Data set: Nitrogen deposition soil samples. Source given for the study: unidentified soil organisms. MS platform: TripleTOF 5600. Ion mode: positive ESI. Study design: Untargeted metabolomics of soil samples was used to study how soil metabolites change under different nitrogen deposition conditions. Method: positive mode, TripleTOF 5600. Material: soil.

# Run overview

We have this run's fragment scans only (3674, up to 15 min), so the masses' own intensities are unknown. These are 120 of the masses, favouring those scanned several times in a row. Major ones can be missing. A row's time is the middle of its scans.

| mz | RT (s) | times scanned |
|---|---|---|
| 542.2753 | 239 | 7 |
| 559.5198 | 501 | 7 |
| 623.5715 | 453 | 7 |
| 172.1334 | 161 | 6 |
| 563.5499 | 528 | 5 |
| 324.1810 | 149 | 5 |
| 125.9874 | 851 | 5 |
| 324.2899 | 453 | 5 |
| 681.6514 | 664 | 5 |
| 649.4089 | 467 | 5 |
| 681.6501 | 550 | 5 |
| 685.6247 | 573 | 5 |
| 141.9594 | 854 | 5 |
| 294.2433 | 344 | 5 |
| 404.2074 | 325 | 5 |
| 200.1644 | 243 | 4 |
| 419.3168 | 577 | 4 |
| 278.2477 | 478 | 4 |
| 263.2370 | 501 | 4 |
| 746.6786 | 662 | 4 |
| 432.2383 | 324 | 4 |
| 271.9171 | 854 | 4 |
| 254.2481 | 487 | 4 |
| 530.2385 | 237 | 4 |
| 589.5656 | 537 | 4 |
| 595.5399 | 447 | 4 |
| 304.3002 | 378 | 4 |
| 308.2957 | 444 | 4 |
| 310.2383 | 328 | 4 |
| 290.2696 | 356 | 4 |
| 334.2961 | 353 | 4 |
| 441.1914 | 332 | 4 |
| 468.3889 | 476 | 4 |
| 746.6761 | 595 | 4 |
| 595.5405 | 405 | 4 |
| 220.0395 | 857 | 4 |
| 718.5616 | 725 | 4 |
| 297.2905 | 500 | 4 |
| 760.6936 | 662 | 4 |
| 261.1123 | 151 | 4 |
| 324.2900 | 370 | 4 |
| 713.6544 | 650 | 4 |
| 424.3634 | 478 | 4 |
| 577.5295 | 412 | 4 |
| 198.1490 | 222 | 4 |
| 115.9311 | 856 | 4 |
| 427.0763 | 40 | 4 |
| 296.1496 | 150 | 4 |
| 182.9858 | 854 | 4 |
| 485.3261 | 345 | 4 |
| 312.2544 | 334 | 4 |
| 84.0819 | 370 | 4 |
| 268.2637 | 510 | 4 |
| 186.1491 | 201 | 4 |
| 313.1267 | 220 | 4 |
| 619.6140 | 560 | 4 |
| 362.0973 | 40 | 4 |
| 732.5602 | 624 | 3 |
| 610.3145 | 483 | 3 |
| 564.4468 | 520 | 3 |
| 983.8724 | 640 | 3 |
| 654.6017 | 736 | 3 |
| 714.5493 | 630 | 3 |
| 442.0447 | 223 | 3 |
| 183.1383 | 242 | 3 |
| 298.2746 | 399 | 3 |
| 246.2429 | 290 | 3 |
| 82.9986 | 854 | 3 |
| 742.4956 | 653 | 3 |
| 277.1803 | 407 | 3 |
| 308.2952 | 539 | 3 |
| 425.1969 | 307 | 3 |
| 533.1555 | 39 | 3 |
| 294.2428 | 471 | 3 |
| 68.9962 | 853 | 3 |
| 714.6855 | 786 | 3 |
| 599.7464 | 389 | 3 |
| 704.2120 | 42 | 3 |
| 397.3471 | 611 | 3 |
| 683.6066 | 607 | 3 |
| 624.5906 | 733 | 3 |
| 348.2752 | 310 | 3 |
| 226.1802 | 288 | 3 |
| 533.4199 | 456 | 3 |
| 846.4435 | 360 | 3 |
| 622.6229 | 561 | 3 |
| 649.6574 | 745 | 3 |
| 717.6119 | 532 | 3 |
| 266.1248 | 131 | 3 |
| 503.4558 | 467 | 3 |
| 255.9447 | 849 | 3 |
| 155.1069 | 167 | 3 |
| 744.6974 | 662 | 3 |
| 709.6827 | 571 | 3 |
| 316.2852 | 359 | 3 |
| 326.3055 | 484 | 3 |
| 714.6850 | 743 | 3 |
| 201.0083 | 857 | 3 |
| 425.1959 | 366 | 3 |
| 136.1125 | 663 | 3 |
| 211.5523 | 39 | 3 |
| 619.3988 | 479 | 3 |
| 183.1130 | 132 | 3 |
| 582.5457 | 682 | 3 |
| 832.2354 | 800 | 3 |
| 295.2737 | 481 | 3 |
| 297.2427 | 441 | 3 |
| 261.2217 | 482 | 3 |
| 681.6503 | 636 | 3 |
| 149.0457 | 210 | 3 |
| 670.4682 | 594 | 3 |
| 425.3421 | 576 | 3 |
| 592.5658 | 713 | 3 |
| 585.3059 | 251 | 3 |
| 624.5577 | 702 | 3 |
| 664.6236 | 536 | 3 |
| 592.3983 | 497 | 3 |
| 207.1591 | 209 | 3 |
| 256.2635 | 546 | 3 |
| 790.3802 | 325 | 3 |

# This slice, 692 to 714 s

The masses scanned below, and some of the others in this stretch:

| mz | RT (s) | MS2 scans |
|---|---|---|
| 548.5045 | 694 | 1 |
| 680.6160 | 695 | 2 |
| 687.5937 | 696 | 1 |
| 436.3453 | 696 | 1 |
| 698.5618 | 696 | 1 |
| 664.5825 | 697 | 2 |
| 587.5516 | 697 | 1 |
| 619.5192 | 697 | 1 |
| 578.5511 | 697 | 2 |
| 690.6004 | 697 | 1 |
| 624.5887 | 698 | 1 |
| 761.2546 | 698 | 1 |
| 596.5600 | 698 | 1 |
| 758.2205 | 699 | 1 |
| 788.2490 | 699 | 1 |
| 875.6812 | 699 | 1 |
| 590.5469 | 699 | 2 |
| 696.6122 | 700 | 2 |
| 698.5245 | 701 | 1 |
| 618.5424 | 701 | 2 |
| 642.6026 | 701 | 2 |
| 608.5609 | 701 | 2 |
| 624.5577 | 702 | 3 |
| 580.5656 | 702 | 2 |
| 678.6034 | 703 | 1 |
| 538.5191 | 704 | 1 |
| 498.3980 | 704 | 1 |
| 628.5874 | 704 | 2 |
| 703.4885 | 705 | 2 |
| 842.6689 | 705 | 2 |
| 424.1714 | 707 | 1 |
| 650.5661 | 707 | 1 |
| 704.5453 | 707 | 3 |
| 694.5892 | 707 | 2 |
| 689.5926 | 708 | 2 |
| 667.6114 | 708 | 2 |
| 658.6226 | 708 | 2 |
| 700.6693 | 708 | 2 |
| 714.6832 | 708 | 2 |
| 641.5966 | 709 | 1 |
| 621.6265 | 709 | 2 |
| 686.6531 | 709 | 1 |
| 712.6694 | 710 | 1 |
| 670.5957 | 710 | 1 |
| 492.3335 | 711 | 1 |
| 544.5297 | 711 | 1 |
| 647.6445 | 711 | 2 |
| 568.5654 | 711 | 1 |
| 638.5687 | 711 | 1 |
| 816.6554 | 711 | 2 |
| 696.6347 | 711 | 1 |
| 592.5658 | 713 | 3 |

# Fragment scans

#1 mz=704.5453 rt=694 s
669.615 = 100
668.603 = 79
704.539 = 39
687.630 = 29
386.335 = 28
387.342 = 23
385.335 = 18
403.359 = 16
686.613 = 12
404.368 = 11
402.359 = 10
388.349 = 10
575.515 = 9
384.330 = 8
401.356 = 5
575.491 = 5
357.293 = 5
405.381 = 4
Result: Tentative composition C40H75NNaO7+. This ion alone may not settle the call.

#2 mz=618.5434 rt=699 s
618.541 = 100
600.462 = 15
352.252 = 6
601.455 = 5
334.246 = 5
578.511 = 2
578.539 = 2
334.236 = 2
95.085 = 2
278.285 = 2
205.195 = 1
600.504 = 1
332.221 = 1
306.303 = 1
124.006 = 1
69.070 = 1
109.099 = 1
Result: Composition C37H73NNaO4+; not identified further. This ion alone may not settle the call.

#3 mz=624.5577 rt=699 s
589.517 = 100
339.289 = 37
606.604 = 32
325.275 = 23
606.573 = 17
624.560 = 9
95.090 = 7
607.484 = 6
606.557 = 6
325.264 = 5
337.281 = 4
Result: diacylglycerol; DG 17:1_18:1; C38H70O5; [M+NH4]+. Chain lengths come from the fragments; sn-positions and double-bond positions are open.

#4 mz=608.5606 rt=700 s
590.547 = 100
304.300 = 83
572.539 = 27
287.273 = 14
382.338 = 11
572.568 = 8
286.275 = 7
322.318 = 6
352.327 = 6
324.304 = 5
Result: Probably Cer 38:2;O3, C38H73NO4, as [M+H]+.

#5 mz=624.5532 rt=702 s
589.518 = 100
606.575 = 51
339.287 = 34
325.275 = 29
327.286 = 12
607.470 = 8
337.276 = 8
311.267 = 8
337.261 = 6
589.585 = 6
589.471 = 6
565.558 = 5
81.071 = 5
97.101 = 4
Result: Likely formula C38H70O5 ([M+NH4]+, ion C38H74NO5+). Class: Glycerolipids. This scan alone may not settle the call.

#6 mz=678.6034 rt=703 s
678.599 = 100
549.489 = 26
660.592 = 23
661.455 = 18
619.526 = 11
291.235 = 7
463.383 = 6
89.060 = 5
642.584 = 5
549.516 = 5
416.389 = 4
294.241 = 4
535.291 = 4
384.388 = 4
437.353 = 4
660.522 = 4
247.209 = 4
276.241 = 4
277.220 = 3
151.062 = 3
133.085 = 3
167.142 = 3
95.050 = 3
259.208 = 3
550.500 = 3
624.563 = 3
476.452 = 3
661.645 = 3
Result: Tentative composition C42H80NO5+.

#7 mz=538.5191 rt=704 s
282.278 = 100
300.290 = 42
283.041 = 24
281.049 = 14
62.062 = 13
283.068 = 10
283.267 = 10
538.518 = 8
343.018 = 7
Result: Likely formula C34H67NO3 ([M+H]+, ion C34H68NO3+). Class: Fatty Acyls.
Candidates for C34H67NO3 [M+H]+, with the chance of each:
0.50 2-(hexadecanoylamino)ethyl hexadecanoate, CCCCCCCCCCCCCCCC(=O)NCCOC(=O)CCCCCCCCCCCCCCC
0.03 CCCCCCCCCCCCCCCC(=O)NCCCCCCCCCCCCCCCCCC(=O)O (in silico)
0.47 other

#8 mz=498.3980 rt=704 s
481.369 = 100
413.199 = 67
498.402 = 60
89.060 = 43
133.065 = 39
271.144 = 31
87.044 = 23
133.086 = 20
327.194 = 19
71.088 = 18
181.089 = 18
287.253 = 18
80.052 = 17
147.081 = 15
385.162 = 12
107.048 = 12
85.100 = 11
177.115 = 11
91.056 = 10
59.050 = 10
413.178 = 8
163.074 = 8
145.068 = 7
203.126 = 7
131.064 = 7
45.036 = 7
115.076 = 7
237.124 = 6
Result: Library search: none. No formula scored well. Precursor loses NH3 to 481.369. Fragments with one fitting formula: 89.060 C4H9O2+, 87.044 C4H7O2+, 85.100 C6H13+, 59.050 C3H7O+.

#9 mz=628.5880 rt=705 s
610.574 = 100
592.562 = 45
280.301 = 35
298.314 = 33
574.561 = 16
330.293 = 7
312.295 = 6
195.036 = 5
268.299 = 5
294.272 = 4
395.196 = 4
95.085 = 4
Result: Lipid Cer 38:0;O4 (C38H77NO5, [M+H]+); chains and positions are not fixed.

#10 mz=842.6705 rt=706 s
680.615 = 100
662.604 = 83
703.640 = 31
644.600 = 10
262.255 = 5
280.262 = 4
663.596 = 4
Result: Tentatively the lipid HexCer 42:2;O4 (C48H91NO10, [M+H]+).

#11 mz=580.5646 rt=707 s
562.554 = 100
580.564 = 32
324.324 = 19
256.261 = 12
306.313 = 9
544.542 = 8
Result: Tentatively the lipid Cer 37:1;O2 (C37H73NO3, [M+H]+).

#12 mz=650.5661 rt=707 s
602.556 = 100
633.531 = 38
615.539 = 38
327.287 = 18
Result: Elutes with scan 9, and the two masses fit one molecule, C38H77NO5, as [M+H]+ there and [M+Na]+ here. Probably Cer 38:0;O4, C38H77NO5, as [M+Na]+. This ion alone may not settle the call.

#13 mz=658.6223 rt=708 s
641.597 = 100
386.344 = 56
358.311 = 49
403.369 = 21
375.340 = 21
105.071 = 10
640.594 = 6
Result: Tentative composition C42H80N3O2+.
Candidates for C42H76N2O2 [M+NH4]+, with the chance of each:
0.20 CCCCCCCCCCCCCCCCCC(=O)NCc1cccc(CNC(=O)CCCCCCCCCCCCCCC)c1 (in silico)
0.80 other

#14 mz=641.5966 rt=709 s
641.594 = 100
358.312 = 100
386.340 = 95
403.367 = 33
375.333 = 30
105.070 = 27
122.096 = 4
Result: Likely formula C42H76N2O2 ([M+H]+, ion C42H77N2O2+).
Candidates for C42H76N2O2 [M+H]+, with the chance of each:
0.21 CCCCCCCCCCCCCCCCCC(=O)NCc1cccc(CNC(=O)CCCCCCCCCCCCCCC)c1 (in silico)
0.79 other

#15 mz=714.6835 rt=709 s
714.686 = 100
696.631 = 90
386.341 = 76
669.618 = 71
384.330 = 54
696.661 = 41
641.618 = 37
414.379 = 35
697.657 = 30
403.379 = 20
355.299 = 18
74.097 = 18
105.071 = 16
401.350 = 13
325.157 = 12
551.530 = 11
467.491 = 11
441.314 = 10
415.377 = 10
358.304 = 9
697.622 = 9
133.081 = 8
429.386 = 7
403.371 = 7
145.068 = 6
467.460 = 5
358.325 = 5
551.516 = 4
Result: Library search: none. No formula scored well. Precursor loses NH3 to 697.657. Fragments with one fitting formula: 105.071 C8H9+, 74.097 C4H12N+.

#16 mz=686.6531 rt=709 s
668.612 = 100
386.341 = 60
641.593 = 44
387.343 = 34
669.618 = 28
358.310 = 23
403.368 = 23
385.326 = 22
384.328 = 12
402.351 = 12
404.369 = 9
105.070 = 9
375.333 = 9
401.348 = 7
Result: Likely formula C44H80N2O2 ([M+NH4]+, ion C44H84N3O2+).

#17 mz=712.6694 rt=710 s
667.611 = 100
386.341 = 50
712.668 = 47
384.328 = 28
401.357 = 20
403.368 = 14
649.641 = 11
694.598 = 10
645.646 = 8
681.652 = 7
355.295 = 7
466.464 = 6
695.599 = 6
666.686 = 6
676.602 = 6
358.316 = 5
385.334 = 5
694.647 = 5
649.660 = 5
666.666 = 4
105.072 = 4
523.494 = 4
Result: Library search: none. Ranked ion formulas (unconfirmed): C46H86N3O2+, score 0.45. Precursor loses C2H7N to 667.611.

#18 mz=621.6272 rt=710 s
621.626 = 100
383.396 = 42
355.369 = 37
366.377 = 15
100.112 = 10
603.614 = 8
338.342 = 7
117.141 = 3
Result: Likely formula C40H80N2O2 ([M+H]+, ion C40H81N2O2+). Class: Fatty Acyls.
Candidates for C40H80N2O2 [M+H]+, with the chance of each:
0.19 CCCCCCCCCCCCCCCCCC(=O)NCCCCCCNC(=O)CCCCCCCCCCCCCCC (in silico)
0.07 N-[(5R)-5-(hexadecanoylamino)hexyl]octadecanamide, CCCCCCCCCCCCCCCCCC(=O)NCCCCC(C)NC(=O)CCCCCCCCCCCCCCC
0.04 N-[(2R)-6-(hexadecanoylamino)hexan-2-yl]octadecanamide, CCCCCCCCCCCCCCCCCC(=O)NC(C)CCCCNC(=O)CCCCCCCCCCCCCCC
0.70 other

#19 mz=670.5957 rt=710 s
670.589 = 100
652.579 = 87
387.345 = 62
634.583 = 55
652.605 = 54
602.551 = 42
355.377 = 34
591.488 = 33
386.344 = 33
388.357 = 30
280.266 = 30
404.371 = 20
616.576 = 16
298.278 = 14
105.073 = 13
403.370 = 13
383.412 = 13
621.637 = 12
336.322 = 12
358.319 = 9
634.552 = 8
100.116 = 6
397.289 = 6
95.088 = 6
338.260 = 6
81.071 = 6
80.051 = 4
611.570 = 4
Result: Tentative composition C40H80NO6+. This scan alone may not settle the call.

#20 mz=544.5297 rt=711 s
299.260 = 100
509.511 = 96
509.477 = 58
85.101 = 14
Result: Tentative composition C33H70NO4+.

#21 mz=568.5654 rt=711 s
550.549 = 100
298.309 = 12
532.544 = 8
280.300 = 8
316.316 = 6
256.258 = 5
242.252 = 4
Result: Composition C36H74NO3+; not identified further. This scan alone may not settle the call.

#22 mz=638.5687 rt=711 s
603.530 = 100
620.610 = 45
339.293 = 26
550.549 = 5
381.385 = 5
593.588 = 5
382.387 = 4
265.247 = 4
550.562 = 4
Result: Tentative composition C39H76NO5+. This scan alone may not settle the call.

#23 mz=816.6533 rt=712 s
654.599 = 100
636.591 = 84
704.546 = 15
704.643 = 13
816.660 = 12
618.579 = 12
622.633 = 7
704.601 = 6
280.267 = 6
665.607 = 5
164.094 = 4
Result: Tentatively the lipid HexCer 40:1;O4 (C46H89NO10, [M+H]+).

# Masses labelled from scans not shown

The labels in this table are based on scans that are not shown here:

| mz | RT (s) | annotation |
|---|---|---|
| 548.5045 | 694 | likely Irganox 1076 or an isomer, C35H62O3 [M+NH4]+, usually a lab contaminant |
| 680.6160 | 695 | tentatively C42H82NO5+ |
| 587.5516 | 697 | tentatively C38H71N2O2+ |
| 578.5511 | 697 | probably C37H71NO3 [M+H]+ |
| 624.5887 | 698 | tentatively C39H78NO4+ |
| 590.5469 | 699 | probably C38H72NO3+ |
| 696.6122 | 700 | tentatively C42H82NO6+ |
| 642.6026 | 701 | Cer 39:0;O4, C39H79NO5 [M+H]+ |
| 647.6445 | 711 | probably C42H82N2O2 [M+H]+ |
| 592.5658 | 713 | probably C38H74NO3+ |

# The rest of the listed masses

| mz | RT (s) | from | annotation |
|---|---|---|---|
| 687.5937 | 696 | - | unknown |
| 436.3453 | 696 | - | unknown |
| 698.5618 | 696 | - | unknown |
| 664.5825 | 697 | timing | probably [M+Na]+ of the molecule that gives 642.6026 (Cer 39:0;O4) |
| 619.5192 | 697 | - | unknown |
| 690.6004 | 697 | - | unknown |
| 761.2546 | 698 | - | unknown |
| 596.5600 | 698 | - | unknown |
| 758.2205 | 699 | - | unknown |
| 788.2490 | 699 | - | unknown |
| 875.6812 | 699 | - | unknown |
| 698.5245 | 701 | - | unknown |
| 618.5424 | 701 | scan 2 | probably C37H73NNaO4+ |
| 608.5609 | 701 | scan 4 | likely Cer 38:2;O3, C38H73NO4 [M+H]+ |
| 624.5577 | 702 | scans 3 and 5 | DG 17:1_18:1, C38H70O5 [M+NH4]+ |
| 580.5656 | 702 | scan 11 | tentatively Cer 37:1;O2, C37H73NO3 [M+H]+ |
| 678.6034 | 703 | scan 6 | tentatively C42H80NO5+ |
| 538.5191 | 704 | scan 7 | probably C34H67NO3 [M+H]+ |
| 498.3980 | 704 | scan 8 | unknown |
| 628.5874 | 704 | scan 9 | Cer 38:0;O4, C38H77NO5 [M+H]+ |
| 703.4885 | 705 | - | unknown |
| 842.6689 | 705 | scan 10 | tentatively HexCer 42:2;O4, C48H91NO10 [M+H]+ |
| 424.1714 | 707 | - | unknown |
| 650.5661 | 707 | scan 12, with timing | probably [M+Na]+ of the molecule that gives 628.5874 (Cer 38:0;O4) |
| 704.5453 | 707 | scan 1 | tentatively C40H75NNaO7+ |
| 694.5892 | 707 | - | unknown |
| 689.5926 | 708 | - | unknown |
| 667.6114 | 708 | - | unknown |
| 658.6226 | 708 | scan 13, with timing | probably [M+NH4]+ of the molecule that gives 641.5966 (C42H76N2O2) |
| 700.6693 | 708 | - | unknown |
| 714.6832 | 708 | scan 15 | unknown |
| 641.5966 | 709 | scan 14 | probably C42H76N2O2 [M+H]+ |
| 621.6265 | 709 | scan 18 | probably C40H80N2O2 [M+H]+ |
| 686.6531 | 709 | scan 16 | probably C44H80N2O2 [M+NH4]+ |
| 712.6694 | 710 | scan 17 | unknown |
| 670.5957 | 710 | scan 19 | tentatively C40H80NO6+ |
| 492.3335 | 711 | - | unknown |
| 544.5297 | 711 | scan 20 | tentatively C33H70NO4+ |
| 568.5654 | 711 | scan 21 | probably C36H74NO3+ |
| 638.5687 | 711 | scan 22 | tentatively C39H76NO5+ |
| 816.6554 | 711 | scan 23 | tentatively HexCer 40:1;O4, C46H89NO10 [M+H]+ |
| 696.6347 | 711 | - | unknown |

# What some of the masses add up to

- At 701 s, 2 masses probably come from one molecule, Cer 39:0;O4 (C39H79NO5): 642.6026 [M+H]+ and 664.5825 [M+Na]+.
- At 704 s, 2 masses probably come from one molecule, Cer 38:0;O4 (C38H77NO5): 628.5874 [M+H]+ and 650.5661 [M+Na]+.
- At 709 s, 2 masses probably come from one molecule, C42H76N2O2: 641.5966 [M+H]+ and 658.6226 [M+NH4]+.